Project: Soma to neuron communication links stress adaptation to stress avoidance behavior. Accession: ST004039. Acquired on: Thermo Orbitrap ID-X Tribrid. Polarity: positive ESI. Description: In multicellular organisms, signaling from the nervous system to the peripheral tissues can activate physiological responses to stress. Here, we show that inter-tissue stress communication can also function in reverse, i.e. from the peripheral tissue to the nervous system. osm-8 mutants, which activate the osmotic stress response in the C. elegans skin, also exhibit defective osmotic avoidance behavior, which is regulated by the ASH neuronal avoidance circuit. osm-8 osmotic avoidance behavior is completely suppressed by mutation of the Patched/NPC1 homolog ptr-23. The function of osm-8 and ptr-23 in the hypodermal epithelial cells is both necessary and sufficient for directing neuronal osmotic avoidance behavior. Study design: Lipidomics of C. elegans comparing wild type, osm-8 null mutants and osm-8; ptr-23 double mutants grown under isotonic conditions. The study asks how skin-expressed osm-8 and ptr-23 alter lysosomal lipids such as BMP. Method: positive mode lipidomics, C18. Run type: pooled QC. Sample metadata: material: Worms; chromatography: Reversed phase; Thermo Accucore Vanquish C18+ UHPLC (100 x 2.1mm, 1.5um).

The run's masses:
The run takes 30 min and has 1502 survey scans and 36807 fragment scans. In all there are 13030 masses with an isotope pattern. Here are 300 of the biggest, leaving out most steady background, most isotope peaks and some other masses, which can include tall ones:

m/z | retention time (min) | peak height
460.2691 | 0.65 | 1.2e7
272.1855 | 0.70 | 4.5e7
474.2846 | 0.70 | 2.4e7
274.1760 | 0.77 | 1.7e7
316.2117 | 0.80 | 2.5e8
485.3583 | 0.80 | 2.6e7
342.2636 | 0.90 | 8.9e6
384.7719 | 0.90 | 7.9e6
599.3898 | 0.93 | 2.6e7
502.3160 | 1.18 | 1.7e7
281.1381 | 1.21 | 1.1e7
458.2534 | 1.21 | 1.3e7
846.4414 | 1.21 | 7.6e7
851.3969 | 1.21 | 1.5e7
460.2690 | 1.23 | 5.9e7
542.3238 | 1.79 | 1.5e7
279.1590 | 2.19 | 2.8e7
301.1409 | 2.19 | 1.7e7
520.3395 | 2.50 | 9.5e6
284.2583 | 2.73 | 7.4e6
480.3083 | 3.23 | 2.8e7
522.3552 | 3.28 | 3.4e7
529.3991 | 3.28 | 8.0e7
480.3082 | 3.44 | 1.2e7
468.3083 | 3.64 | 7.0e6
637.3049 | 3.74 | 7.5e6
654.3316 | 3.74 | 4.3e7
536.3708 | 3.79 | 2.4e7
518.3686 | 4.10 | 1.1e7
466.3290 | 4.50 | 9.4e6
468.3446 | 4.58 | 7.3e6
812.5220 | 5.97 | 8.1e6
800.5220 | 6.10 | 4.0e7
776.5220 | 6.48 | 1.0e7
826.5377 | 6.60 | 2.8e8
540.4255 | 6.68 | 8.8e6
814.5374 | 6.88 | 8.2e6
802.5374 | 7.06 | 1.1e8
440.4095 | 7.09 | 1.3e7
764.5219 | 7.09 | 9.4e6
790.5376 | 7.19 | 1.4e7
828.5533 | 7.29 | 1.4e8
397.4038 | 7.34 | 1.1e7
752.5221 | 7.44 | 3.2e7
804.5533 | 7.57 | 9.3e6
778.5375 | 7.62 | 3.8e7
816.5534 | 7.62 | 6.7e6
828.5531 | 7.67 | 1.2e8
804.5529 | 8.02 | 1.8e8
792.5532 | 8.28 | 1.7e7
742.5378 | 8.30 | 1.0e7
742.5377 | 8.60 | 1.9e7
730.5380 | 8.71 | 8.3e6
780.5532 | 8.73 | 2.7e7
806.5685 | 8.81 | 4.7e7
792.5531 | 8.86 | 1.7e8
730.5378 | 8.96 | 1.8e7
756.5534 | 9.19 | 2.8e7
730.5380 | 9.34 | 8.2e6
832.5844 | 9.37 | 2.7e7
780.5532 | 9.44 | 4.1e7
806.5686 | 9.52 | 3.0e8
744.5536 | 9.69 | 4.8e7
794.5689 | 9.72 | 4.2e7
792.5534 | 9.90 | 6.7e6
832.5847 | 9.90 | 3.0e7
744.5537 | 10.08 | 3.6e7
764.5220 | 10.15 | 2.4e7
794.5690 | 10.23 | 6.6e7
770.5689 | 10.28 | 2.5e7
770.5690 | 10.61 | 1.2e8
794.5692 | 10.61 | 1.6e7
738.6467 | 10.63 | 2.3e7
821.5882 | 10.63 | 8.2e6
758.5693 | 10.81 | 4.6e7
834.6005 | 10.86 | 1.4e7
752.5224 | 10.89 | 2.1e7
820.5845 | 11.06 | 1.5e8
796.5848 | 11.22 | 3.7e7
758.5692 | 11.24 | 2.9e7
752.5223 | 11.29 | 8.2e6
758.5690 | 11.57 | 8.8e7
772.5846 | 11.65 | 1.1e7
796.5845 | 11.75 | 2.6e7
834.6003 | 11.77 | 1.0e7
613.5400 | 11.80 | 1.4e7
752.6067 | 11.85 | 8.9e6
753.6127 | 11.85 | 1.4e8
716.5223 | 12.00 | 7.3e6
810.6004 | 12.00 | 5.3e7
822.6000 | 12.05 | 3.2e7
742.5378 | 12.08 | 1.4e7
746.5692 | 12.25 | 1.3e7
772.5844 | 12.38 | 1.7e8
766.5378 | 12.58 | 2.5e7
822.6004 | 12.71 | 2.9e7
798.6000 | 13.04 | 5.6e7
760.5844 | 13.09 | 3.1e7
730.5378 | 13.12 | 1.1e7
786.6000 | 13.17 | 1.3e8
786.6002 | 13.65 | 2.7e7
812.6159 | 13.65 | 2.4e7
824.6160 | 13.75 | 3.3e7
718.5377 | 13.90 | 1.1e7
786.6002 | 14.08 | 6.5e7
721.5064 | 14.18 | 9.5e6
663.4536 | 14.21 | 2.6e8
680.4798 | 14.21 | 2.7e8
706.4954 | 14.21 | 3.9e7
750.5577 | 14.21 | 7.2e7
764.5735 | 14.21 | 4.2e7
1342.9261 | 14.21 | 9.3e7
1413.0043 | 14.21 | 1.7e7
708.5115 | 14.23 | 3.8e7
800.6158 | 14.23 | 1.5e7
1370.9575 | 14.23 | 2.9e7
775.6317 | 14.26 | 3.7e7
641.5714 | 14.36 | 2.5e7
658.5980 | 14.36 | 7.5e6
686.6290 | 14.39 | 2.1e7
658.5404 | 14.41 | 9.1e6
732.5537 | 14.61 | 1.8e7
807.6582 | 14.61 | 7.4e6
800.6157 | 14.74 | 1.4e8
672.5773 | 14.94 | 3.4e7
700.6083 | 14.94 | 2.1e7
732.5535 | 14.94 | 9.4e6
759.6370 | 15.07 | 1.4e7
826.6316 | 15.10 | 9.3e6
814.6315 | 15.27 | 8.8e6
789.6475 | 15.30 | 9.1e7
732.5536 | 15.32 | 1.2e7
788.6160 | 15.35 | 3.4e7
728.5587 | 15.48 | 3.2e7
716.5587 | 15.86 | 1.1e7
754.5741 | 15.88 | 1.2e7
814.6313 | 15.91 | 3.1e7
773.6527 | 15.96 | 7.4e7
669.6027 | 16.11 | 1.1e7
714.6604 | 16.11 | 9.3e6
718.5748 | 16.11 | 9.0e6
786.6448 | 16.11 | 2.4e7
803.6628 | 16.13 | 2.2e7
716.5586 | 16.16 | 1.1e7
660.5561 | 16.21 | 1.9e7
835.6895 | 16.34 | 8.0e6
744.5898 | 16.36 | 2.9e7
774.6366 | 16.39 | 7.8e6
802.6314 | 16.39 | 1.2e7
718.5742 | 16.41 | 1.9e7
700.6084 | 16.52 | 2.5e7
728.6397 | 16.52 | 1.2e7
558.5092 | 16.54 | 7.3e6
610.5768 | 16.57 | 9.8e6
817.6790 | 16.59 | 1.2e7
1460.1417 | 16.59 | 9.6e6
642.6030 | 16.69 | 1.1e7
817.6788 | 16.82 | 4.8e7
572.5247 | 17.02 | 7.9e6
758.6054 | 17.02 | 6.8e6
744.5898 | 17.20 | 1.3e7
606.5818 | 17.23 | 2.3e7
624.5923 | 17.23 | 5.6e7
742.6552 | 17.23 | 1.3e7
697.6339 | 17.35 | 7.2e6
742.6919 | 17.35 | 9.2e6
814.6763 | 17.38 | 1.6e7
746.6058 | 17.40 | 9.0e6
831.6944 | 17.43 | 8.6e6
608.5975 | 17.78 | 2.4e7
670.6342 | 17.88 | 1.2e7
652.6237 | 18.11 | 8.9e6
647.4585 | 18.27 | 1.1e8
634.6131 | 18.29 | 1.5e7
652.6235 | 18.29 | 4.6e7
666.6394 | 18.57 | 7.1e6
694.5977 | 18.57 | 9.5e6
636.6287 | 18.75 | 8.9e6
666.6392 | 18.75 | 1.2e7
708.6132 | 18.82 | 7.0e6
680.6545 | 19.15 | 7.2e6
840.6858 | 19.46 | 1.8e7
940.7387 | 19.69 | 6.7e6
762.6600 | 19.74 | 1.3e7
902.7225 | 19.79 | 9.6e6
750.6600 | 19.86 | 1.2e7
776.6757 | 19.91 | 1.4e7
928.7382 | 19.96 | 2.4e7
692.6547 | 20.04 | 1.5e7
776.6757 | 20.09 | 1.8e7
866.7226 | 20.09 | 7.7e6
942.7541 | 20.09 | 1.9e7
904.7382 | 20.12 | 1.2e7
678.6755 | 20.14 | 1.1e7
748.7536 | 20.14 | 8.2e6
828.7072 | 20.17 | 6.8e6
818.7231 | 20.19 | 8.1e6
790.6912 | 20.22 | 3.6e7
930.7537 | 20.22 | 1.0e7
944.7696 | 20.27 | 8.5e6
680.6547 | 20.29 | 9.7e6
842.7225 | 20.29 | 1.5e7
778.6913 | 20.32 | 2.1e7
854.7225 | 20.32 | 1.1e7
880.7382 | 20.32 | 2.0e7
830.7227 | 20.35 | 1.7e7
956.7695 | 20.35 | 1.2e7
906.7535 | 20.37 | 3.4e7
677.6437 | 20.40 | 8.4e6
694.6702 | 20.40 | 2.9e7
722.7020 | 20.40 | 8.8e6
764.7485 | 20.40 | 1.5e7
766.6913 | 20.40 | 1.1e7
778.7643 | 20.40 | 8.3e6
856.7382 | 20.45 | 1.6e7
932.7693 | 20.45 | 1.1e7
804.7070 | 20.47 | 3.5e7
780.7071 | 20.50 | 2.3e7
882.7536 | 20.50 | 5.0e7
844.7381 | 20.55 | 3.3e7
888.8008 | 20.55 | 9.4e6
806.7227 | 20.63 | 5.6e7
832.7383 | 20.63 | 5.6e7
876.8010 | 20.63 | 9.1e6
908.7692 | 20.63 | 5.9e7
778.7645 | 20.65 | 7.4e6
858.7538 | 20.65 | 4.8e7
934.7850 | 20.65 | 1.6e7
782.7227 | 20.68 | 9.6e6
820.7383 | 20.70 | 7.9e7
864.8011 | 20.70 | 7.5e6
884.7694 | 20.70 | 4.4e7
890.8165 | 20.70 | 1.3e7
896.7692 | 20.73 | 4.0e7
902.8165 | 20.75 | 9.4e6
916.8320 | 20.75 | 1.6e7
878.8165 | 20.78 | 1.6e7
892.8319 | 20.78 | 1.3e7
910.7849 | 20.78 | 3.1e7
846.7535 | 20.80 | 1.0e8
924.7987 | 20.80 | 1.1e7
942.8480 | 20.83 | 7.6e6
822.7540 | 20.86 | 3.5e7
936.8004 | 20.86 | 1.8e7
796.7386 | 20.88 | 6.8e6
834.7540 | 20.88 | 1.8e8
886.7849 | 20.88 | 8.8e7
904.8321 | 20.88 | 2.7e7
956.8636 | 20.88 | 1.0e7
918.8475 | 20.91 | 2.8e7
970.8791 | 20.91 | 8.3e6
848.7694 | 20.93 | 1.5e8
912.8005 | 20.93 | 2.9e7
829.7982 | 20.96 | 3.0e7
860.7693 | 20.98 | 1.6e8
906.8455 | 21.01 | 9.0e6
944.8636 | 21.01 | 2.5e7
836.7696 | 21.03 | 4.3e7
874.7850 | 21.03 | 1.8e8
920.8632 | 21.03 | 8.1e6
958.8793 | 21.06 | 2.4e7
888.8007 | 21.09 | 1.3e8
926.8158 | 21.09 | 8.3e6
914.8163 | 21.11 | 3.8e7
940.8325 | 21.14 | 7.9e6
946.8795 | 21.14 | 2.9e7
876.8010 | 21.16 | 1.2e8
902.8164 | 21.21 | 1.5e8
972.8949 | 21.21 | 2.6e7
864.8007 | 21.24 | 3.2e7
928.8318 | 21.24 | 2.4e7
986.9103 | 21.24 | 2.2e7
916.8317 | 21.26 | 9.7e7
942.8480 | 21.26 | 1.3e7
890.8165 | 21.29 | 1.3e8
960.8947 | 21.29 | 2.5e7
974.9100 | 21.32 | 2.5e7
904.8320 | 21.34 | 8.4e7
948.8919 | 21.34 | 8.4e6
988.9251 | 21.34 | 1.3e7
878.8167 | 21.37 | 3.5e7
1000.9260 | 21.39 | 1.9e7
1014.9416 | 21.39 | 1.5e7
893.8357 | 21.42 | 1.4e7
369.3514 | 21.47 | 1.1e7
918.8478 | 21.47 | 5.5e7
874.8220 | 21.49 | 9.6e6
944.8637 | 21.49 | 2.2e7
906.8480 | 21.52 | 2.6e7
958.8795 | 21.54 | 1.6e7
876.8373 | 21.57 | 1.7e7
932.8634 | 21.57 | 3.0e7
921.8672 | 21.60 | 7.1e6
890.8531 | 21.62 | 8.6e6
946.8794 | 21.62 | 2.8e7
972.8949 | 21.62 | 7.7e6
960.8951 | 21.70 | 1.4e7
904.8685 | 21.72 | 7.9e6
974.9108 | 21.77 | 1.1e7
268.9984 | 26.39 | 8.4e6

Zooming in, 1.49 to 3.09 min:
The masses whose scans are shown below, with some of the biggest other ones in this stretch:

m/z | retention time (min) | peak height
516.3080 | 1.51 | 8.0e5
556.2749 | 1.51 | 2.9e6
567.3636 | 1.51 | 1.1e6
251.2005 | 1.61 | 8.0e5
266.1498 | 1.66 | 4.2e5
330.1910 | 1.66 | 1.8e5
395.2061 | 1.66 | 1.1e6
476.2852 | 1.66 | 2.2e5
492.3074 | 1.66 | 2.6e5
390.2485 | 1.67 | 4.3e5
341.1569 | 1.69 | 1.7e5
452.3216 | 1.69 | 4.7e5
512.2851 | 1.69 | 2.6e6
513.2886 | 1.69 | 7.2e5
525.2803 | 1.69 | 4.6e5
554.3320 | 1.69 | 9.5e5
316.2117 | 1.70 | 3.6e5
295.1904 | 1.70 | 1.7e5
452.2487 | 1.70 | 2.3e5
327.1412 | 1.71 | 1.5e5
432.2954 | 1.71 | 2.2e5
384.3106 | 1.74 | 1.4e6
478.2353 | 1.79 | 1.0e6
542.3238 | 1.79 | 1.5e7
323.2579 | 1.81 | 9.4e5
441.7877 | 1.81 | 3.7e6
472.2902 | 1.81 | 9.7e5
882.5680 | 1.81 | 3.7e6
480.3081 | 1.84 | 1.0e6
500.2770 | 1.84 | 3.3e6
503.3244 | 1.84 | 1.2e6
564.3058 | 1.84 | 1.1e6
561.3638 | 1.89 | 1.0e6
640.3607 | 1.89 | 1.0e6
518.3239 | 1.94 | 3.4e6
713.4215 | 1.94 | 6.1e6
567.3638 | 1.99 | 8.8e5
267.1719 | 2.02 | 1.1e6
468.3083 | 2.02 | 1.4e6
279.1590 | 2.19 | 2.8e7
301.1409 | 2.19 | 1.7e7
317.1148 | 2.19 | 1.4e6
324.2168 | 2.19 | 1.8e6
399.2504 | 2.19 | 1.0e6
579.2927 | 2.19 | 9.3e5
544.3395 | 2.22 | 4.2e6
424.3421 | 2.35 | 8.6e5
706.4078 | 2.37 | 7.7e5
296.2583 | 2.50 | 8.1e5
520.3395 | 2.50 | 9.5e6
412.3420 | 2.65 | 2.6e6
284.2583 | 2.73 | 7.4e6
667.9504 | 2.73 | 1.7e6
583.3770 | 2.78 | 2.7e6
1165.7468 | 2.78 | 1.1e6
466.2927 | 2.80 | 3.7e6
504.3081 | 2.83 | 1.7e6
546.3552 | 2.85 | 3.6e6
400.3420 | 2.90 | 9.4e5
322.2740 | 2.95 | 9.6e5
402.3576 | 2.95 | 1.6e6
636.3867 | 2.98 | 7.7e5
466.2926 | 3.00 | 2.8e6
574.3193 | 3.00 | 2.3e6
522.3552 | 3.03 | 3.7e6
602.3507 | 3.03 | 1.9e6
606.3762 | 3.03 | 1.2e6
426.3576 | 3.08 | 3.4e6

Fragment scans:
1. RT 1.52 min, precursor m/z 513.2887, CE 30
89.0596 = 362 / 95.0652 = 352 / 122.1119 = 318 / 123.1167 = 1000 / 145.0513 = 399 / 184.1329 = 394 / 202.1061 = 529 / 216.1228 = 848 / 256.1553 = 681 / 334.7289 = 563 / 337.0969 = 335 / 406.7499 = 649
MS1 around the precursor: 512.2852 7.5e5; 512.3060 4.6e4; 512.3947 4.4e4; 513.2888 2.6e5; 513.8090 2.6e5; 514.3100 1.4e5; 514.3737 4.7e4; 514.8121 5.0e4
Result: Tentative composition C26H42NO9+. What was isolated is the M+1 isotope of that ion. Estimated probability 0.80. The spectrum may be mixed.

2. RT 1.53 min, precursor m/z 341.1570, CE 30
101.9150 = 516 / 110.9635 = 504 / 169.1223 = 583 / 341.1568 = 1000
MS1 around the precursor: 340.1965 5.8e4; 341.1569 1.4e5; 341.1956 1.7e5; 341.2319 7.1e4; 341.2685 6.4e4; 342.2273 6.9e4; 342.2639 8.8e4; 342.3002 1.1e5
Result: Tentative composition C15H26NaO7+. Another ion of the same compound would help confirm this. The spectrum may be mixed.

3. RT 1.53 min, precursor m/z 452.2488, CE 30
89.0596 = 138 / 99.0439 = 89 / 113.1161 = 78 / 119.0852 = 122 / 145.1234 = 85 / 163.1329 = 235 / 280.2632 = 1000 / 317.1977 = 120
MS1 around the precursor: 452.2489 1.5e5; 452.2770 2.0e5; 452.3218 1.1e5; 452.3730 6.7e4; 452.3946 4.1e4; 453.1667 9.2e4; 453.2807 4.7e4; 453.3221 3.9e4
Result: Ranked ion formulas (unconfirmed): C20H38NO10+, score 0.94. Top candidate: [M+NH4]+ of C20H34O10. Assuming C20H38NO10+: assigned product ions: 163.1329 C8H19O3+, 119.0852 C9H11+, 99.0439 C5H7O2+, 89.0596 C4H9O2+. The spectrum may be mixed.

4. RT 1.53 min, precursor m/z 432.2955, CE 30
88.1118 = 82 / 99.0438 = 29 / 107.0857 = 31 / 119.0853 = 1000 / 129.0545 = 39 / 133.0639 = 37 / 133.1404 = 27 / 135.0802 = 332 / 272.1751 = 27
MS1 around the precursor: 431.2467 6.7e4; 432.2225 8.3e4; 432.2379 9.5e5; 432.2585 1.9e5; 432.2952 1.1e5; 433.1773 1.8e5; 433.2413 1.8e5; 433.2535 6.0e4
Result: Ranked ion formulas (unconfirmed): C22H42NO7+, score 0.84. Assuming C22H42NO7+: assigned product ions: 135.0802 C9H11O+, 119.0853 C9H11+. The spectrum may be mixed.

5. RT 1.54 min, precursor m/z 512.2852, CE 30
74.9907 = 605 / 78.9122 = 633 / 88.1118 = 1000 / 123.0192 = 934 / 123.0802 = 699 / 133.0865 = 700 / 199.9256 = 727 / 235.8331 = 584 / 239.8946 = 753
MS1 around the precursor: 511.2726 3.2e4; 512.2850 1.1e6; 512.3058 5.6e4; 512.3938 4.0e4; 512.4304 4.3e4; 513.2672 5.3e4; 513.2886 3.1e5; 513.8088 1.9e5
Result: Tentative composition C26H42NO9+. This scan alone may not settle the call. Some main peaks are unassigned, so the spectrum may be mixed.

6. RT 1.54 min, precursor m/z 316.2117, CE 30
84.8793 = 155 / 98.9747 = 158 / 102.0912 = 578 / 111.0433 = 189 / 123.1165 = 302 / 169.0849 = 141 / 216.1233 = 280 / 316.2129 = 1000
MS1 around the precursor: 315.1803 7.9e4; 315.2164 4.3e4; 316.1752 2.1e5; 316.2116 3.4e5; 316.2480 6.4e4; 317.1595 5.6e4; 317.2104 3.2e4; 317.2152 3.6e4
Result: [M+H]+ of C16H29NO5; best candidate, uncertain: COC(=O)CCC(=O)OCCN1C(C)(C)CC(O)CC1(C)C. Estimated probability 0.60.
Ranked candidates for C16H29NO5 [M+H]+:
COC(=O)CCC(=O)OCCN1C(C)(C)CC(O)CC1(C)C: 0.60
other: 0.40
Annotated peaks:
316.2129 C16H30NO5+ precursor
216.1233 C10H18NO4+
169.0849 C9H13O3+
123.1165 C9H15+
111.0433 C6H7O2+
102.0912 C5H12NO+

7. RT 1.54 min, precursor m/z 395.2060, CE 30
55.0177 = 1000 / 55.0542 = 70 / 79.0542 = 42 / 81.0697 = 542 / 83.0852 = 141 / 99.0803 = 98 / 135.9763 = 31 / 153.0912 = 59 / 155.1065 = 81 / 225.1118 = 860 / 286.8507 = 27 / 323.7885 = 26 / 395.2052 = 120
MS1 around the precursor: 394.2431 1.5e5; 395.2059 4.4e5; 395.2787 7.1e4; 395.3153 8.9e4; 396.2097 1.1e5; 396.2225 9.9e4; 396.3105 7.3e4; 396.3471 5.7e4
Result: Tentative composition C21H31O7+. Estimated probability 0.85.
Annotated peaks:
395.2052 C21H31O7+ precursor
225.1118 C12H17O4+
155.1065 C9H15O2+
153.0912 C9H13O2+
99.0803 C6H11O+
83.0852 C6H11+
81.0697 C6H9+
79.0542 C6H7+
55.0542 C4H7+
55.0177 C3H3O+

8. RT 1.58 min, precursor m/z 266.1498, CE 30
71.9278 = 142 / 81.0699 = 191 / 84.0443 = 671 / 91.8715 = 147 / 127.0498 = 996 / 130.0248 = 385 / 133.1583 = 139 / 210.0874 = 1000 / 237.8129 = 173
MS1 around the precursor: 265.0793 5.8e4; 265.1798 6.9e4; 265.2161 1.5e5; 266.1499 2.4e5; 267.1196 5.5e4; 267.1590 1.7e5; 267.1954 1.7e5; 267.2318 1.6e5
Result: Ion C13H20N3O3+, likely [M+H]+ of C13H19N3O3; structure open. Estimated probability 0.76.
Ranked candidates for C13H19N3O3 [M+H]+:
C=CCn1c(=O)n(CC=C)c(=O)n(C(C)(C)C)c1=O (in silico): 0.10
1-butyl-3,5-bis(prop-2-enyl)-1,3,5-triazinane-2,4,6-trione, C=CCn1c(=O)n(CC=C)c(=O)n(CCCC)c1=O: 0.04
other: 0.86
Annotated peaks:
210.0874 C9H12N3O3+ (loss of C4H8)
130.0248 C3H4N3O3+
127.0498 C5H7N2O2+
84.0443 C4H6NO+
81.0699 C6H9+

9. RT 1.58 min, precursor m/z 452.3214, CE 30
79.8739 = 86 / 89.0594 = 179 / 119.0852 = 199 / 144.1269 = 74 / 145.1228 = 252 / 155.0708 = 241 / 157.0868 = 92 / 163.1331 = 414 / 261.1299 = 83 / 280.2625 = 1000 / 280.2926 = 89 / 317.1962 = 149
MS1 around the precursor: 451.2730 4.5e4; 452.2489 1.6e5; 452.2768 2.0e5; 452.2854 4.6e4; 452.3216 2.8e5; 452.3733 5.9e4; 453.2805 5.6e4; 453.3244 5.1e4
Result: Tentative composition C22H46NO8+. This scan alone may not settle the call. Estimated probability 0.78. The spectrum may be mixed.
Annotated peaks:
163.1331 C8H19O3+
155.0708 C8H11O3+
145.1228 C8H17O2+
119.0852 C9H11+
89.0594 C4H9O2+

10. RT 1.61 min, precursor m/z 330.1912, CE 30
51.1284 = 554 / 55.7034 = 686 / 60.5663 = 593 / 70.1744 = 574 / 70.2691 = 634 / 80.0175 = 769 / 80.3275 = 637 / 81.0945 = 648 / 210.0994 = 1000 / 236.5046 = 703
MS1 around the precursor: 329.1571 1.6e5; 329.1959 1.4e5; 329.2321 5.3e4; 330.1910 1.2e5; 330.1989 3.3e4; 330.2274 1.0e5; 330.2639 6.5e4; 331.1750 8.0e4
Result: Tentative composition C16H28NO6+. This scan alone may not settle the call. Some main peaks are unassigned, so the spectrum may be mixed. The spectrum may be mixed.

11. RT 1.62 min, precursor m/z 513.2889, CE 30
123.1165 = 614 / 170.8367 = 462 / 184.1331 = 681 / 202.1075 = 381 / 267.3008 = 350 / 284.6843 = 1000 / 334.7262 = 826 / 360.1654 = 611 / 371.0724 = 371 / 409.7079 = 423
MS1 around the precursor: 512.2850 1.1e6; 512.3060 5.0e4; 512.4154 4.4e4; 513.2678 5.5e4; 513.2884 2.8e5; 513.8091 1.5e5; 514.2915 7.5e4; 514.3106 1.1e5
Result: Tentative composition C26H42NO9+. What was isolated is the M+1 isotope of that ion.

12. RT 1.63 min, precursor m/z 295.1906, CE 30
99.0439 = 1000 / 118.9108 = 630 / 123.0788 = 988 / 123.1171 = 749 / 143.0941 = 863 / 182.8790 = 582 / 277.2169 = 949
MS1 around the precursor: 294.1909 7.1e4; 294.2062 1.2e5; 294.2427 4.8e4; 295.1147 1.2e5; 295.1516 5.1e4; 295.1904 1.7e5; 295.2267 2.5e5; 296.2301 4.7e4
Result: Composition C17H27O4+; not identified further. This scan alone may not settle the call. The spectrum may be mixed.

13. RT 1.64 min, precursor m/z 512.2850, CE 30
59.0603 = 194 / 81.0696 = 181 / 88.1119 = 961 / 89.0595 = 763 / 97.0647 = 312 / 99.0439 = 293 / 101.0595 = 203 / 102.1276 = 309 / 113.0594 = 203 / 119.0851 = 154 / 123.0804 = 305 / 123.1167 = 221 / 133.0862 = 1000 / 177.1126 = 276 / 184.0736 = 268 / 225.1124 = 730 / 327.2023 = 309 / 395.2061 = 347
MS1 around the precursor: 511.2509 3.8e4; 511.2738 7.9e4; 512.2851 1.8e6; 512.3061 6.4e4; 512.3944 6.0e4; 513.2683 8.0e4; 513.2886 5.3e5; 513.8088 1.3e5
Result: Tentative composition C26H42NO9+. Estimated probability 0.81.
Annotated peaks:
395.2061 C21H31O7+
225.1124 C12H17O4+
177.1126 C8H17O4+
133.0862 C6H13O3+
123.1167 C9H15+
123.0804 C8H11O+
119.0851 C9H11+
113.0594 C6H9O2+
101.0595 C5H9O2+
99.0439 C5H7O2+
97.0647 C6H9O+
89.0595 C4H9O2+
81.0696 C6H9+

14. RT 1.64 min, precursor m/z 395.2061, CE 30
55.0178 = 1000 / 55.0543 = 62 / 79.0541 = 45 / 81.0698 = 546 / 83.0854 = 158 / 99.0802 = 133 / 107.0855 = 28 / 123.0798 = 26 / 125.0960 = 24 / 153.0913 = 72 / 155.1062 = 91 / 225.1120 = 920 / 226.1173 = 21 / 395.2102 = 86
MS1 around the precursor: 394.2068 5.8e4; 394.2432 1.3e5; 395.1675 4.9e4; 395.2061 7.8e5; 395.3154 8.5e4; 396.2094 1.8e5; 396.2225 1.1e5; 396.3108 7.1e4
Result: Appears at about the same time as scan 13, which has this ion among its fragments, so it may be a piece broken off in the ion source. Without that clue: Tentative composition C21H31O7+. Estimated probability 0.85.
Annotated peaks:
395.2102 C21H31O7+ precursor
225.1120 C12H17O4+
155.1062 C9H15O2+
153.0913 C9H13O2+
99.0802 C6H11O+
83.0854 C6H11+
81.0698 C6H9+
79.0541 C6H7+
55.0543 C4H7+
55.0178 C3H3O+

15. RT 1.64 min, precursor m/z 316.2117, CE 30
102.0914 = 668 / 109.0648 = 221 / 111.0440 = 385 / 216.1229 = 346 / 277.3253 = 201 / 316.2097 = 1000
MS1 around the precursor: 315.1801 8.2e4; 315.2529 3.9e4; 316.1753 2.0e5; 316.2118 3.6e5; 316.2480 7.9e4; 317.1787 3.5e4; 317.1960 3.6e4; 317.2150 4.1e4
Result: Tentative composition C16H30NO5+. Estimated probability 0.85.
Ranked candidates for C16H29NO5 [M+H]+:
COC(=O)CCC(=O)OCCN1C(C)(C)CC(O)CC1(C)C: 0.26
other: 0.74
Annotated peaks:
316.2097 C16H30NO5+ precursor
216.1229 C10H18NO4+
111.0440 C6H7O2+
109.0648 C7H9O+
102.0914 C5H12NO+

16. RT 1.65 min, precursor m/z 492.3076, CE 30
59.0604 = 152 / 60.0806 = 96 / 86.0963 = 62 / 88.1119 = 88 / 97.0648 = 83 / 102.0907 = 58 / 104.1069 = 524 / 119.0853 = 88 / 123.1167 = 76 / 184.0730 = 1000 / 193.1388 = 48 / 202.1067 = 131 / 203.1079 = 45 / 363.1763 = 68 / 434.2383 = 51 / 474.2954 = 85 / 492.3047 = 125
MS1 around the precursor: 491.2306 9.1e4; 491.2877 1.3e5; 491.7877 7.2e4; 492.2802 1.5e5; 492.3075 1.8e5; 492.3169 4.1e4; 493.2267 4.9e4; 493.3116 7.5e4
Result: A weak lead: LPC 16:2, C24H46NO7P, [M+H]+. Estimated probability 0.63. The spectrum may be mixed.
Annotated peaks:
492.3047 C24H47NO7P+ precursor
202.1067 C9H16NO4+
184.0730 C5H15NO4P+
123.1167 C9H15+
119.0853 C9H11+
104.1069 C5H14NO+
102.0907 C5H12NO+
97.0648 C6H9O+
88.1119 C5H14N+
86.0963 C5H12N+
60.0806 C3H10N+

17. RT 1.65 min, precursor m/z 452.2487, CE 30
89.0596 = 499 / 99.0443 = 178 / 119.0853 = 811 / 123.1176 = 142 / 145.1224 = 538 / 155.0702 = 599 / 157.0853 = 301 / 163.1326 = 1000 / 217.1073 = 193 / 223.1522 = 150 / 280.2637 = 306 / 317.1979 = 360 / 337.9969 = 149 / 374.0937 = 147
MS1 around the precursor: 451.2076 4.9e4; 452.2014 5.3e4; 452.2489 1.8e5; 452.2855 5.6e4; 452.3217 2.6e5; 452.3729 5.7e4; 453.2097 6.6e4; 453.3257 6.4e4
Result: Tentative composition C20H38NO10+. Estimated probability 0.55. The spectrum may be mixed.
Annotated peaks:
317.1979 C19H27NO3+•
217.1073 C10H17O5+
163.1326 C8H19O3+
157.0853 C8H13O3+
155.0702 C8H11O3+
145.1224 C8H17O2+
123.1176 C9H15+
119.0853 C9H11+
99.0443 C5H7O2+
89.0596 C4H9O2+

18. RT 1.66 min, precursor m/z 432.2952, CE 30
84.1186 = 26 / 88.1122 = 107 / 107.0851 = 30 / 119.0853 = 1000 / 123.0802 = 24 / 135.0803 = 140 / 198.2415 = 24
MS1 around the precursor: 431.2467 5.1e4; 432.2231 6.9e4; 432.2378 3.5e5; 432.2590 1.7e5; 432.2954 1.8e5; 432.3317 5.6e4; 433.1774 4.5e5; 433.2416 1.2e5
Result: Ranked ion formulas (unconfirmed): C22H42NO7+, score 0.90. Assuming C22H42NO7+: fragment formulas: 135.0803 C9H11O+, 119.0853 C9H11+, 88.1122 C5H14N+. The spectrum may be mixed.

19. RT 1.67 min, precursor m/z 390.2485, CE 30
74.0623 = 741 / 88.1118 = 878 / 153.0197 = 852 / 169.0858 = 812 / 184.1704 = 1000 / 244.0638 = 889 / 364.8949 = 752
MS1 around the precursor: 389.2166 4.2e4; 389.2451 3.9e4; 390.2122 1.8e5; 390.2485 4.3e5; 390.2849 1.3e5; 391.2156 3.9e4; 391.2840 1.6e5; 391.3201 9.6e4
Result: Tentative composition C19H36NO7+. This scan alone may not settle the call.

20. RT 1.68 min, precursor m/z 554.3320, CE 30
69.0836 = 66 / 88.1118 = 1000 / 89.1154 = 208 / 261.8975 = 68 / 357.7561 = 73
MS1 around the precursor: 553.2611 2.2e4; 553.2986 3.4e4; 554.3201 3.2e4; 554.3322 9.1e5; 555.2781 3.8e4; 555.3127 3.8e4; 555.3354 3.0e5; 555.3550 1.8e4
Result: Ranked ion formulas (unconfirmed): C29H48NO9+, score 0.25. Small ions: 88.1118 C5H14N+.

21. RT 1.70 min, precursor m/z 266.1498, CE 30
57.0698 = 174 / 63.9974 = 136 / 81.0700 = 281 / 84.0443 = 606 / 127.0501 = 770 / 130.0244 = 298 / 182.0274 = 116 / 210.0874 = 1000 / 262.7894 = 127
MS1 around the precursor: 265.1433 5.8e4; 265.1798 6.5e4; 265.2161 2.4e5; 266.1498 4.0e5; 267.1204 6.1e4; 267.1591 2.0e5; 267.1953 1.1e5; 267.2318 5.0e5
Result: Ion C13H20N3O3+, likely [M+H]+ of C13H19N3O3; structure open. Estimated probability 0.77.
Ranked candidates for C13H19N3O3 [M+H]+:
C=CCn1c(=O)n(CC=C)c(=O)n(C(C)(C)C)c1=O (in silico): 0.10
1-butyl-3,5-bis(prop-2-enyl)-1,3,5-triazinane-2,4,6-trione, C=CCn1c(=O)n(CC=C)c(=O)n(CCCC)c1=O: 0.04
other: 0.86
Annotated peaks:
210.0874 C9H12N3O3+ (loss of C4H8)
130.0244 C3H4N3O3+
127.0501 C5H7N2O2+
84.0443 C4H6NO+
81.0700 C6H9+
57.0698 C4H9+

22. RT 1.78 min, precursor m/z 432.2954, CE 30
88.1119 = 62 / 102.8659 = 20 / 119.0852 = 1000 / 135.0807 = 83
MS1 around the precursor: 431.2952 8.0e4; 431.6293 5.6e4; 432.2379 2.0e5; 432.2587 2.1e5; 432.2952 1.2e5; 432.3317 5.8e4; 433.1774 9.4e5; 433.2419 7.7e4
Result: Small ions: 119.0852 C9H11+, 88.1119 C5H14N+. The spectrum may be mixed.

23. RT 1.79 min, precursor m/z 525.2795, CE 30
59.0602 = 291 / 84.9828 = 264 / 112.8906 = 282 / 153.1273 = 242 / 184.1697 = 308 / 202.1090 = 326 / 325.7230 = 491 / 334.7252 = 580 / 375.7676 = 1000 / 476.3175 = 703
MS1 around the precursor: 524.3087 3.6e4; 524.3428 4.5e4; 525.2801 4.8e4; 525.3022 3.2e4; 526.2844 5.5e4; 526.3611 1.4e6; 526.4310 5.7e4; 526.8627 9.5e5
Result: Small ions: 153.1273 C10H17O+, 59.0602 C2H7N2+. The spectrum may be mixed.

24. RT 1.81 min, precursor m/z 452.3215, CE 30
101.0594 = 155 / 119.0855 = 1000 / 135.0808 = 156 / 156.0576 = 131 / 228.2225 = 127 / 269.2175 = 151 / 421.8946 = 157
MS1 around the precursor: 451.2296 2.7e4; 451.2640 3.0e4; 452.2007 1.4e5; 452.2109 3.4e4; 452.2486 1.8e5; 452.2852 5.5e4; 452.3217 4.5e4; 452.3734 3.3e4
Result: [M+NH4]+ of C22H42O8; best candidate, uncertain: Bis[2-(2-butoxyethoxy)ethyl] hexandioate, CCCCOCCOCCOC(=O)CCCCC(=O)OCCOCCOCCCC. This scan alone may not settle the call. Estimated probability 0.57. The spectrum may be mixed.
Ranked candidates for C22H42O8 [M+NH4]+:
Bis[2-(2-butoxyethoxy)ethyl] hexandioate, CCCCOCCOCCOC(=O)CCCCC(=O)OCCOCCOCCCC: 0.57
bis[2-(2-butoxyethoxy)ethyl] 2-methylpentanedioate, CCCCOCCOCCOC(=O)CCC(C)C(=O)OCCOCCOCCCC: 0.04
bis[2-[2-(2-methylpropoxy)ethoxy]ethyl] hexanedioate, CC(C)COCCOCCOC(=O)CCCCC(=O)OCCOCCOCC(C)C: 0.04
bis[2-(2-butoxyethoxy)ethyl] 2-propylpropanedioate, CCCCOCCOCCOC(=O)C(CCC)C(=O)OCCOCCOCCCC: 0.03
bis[2-(2-butoxyethoxy)ethyl] 3-methylpentanedioate, CCCCOCCOCCOC(=O)CC(C)CC(=O)OCCOCCOCCCC: 0.03
other: 0.29
Annotated peaks:
156.0576 C11H8O+•
135.0808 C9H11O+
119.0855 C9H11+
101.0594 C5H9O2+

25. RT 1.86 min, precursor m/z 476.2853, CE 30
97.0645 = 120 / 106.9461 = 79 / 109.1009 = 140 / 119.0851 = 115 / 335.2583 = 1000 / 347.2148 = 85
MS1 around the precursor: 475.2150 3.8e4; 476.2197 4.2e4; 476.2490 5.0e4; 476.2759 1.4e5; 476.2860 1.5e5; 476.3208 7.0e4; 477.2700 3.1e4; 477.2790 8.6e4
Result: Ranked ion formulas (unconfirmed): C23H42NO9+, score 0.76. Top candidate: [M+NH4]+ of C23H38O9. Assuming C23H42NO9+: peaks explained: 335.2583 C21H35O3+, 119.0851 C9H11+, 109.1009 C8H13+, 97.0645 C6H9O+. The spectrum may be mixed.

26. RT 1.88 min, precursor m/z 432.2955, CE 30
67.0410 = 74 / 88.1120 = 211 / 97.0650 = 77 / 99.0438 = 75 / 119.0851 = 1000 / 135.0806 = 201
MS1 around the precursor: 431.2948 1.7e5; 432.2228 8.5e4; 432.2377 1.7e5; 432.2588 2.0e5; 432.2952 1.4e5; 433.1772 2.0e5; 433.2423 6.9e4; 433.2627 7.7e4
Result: Ranked ion formulas (unconfirmed): C22H42NO7+, score 0.92. Assuming C22H42NO7+: fragments: 135.0806 C9H11O+, 119.0851 C9H11+, 99.0438 C5H7O2+, 97.0650 C6H9O+, 88.1120 C5H14N+. The spectrum may be mixed.

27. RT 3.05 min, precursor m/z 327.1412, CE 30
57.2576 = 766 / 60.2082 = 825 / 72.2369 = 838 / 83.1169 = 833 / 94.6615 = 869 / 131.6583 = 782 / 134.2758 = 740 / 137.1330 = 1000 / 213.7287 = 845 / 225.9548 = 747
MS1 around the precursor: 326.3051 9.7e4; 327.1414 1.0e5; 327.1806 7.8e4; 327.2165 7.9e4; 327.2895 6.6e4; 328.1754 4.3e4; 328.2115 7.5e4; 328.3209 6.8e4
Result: Tentative composition C14H24NaO7+. Another ion of the same compound would help confirm this. Some main peaks are unassigned, so the spectrum may be mixed. The spectrum may be mixed.

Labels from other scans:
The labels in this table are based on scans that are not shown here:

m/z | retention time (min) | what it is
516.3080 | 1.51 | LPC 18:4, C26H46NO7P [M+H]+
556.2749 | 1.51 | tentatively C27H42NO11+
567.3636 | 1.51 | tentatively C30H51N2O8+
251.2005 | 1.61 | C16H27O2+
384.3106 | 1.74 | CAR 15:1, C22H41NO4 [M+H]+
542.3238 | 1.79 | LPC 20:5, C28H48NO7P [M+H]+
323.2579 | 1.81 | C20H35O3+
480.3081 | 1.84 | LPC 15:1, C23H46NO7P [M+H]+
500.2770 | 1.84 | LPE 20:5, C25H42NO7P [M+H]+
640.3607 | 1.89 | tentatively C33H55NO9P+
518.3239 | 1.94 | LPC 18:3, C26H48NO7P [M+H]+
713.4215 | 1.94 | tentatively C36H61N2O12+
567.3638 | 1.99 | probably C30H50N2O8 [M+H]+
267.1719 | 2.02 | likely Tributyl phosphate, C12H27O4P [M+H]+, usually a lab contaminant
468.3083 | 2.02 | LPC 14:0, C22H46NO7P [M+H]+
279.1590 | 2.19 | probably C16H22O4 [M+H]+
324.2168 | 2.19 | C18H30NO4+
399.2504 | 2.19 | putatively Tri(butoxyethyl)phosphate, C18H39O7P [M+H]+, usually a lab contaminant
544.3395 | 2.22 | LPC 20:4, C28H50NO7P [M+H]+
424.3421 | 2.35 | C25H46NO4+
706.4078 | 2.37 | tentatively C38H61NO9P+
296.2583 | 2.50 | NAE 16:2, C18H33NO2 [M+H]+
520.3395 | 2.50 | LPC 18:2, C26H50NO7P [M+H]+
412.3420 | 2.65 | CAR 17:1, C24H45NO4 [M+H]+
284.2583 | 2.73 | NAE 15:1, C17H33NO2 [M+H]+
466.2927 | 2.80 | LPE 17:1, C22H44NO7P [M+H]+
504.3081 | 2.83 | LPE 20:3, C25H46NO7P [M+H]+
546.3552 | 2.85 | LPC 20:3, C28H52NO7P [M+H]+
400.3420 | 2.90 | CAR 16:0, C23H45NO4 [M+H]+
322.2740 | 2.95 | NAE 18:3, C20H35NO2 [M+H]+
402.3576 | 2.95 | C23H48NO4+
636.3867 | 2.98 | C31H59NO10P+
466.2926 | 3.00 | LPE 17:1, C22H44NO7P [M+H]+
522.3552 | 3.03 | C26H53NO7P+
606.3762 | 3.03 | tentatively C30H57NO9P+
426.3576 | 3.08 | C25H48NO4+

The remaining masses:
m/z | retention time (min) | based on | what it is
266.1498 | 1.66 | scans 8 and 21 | probably C13H19N3O3 [M+H]+
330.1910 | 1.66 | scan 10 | tentatively C16H28NO6+ (the spectrum may be mixed)
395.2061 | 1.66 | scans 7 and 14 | tentatively C21H31O7+
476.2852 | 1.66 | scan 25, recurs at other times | not assigned (perhaps background, or a peak's tail)
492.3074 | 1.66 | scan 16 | tentatively LPC 16:2, C24H46NO7P [M+H]+ (the spectrum may be mixed)
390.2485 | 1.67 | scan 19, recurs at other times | tentatively C19H36NO7+ (perhaps background, or a peak's tail)
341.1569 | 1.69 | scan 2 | tentatively C15H26NaO7+ (the spectrum may be mixed)
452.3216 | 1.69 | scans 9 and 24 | tentatively Bis[2-(2-butoxyethoxy)ethyl] hexandioate, C22H42O8 [M+NH4]+ (the spectrum may be mixed), usually a lab contaminant
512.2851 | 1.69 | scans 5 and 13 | tentatively C26H42NO9+ (the spectrum may be mixed)
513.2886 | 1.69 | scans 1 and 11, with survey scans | probably an isotope peak of 512.2851
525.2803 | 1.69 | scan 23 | not assigned
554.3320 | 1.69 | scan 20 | not assigned
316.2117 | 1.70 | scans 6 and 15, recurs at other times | tentatively COC(=O)CCC(=O)OCCN1C(C)(C)CC(O)CC1(C)C, C16H29NO5 [M+H]+, usually a lab contaminant (perhaps background, or a peak's tail)
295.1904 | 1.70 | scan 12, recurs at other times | probably C17H27O4+ (the spectrum may be mixed) (perhaps background, or a peak's tail)
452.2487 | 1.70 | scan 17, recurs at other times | tentatively C20H38NO10+ (the spectrum may be mixed) (perhaps background, or a peak's tail)
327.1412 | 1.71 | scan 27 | tentatively C14H24NaO7+ (the spectrum may be mixed)
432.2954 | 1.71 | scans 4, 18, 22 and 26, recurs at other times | not assigned (perhaps background, or a peak's tail)
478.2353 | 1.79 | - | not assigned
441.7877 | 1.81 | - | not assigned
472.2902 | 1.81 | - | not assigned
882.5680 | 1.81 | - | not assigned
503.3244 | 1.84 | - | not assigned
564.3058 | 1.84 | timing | probably [M+Na]+ of the molecule that gives 542.3238 (LPC 20:5)
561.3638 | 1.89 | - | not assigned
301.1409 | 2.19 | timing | probably [M+Na]+ of the molecule that gives 279.1590 (C16H22O4)
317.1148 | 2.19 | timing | probably [M+K]+ of the molecule that gives 279.1590 (C16H22O4)
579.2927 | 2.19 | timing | probably [2M+Na]+ of the molecule that gives 279.1590 (C16H22O4)
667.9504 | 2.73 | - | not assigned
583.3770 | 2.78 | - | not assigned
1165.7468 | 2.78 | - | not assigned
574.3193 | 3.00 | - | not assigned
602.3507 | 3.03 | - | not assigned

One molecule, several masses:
- At 1.79 min, 2 masses probably come from one molecule, LPC 20:5 (C28H48NO7P): 542.3238 [M+H]+ and 564.3058 [M+Na]+.
- At 2.19 min, 4 masses probably come from one molecule, C16H22O4: 279.1590 [M+H]+, 301.1409 [M+Na]+, 317.1148 [M+K]+ and 579.2927 [2M+Na]+.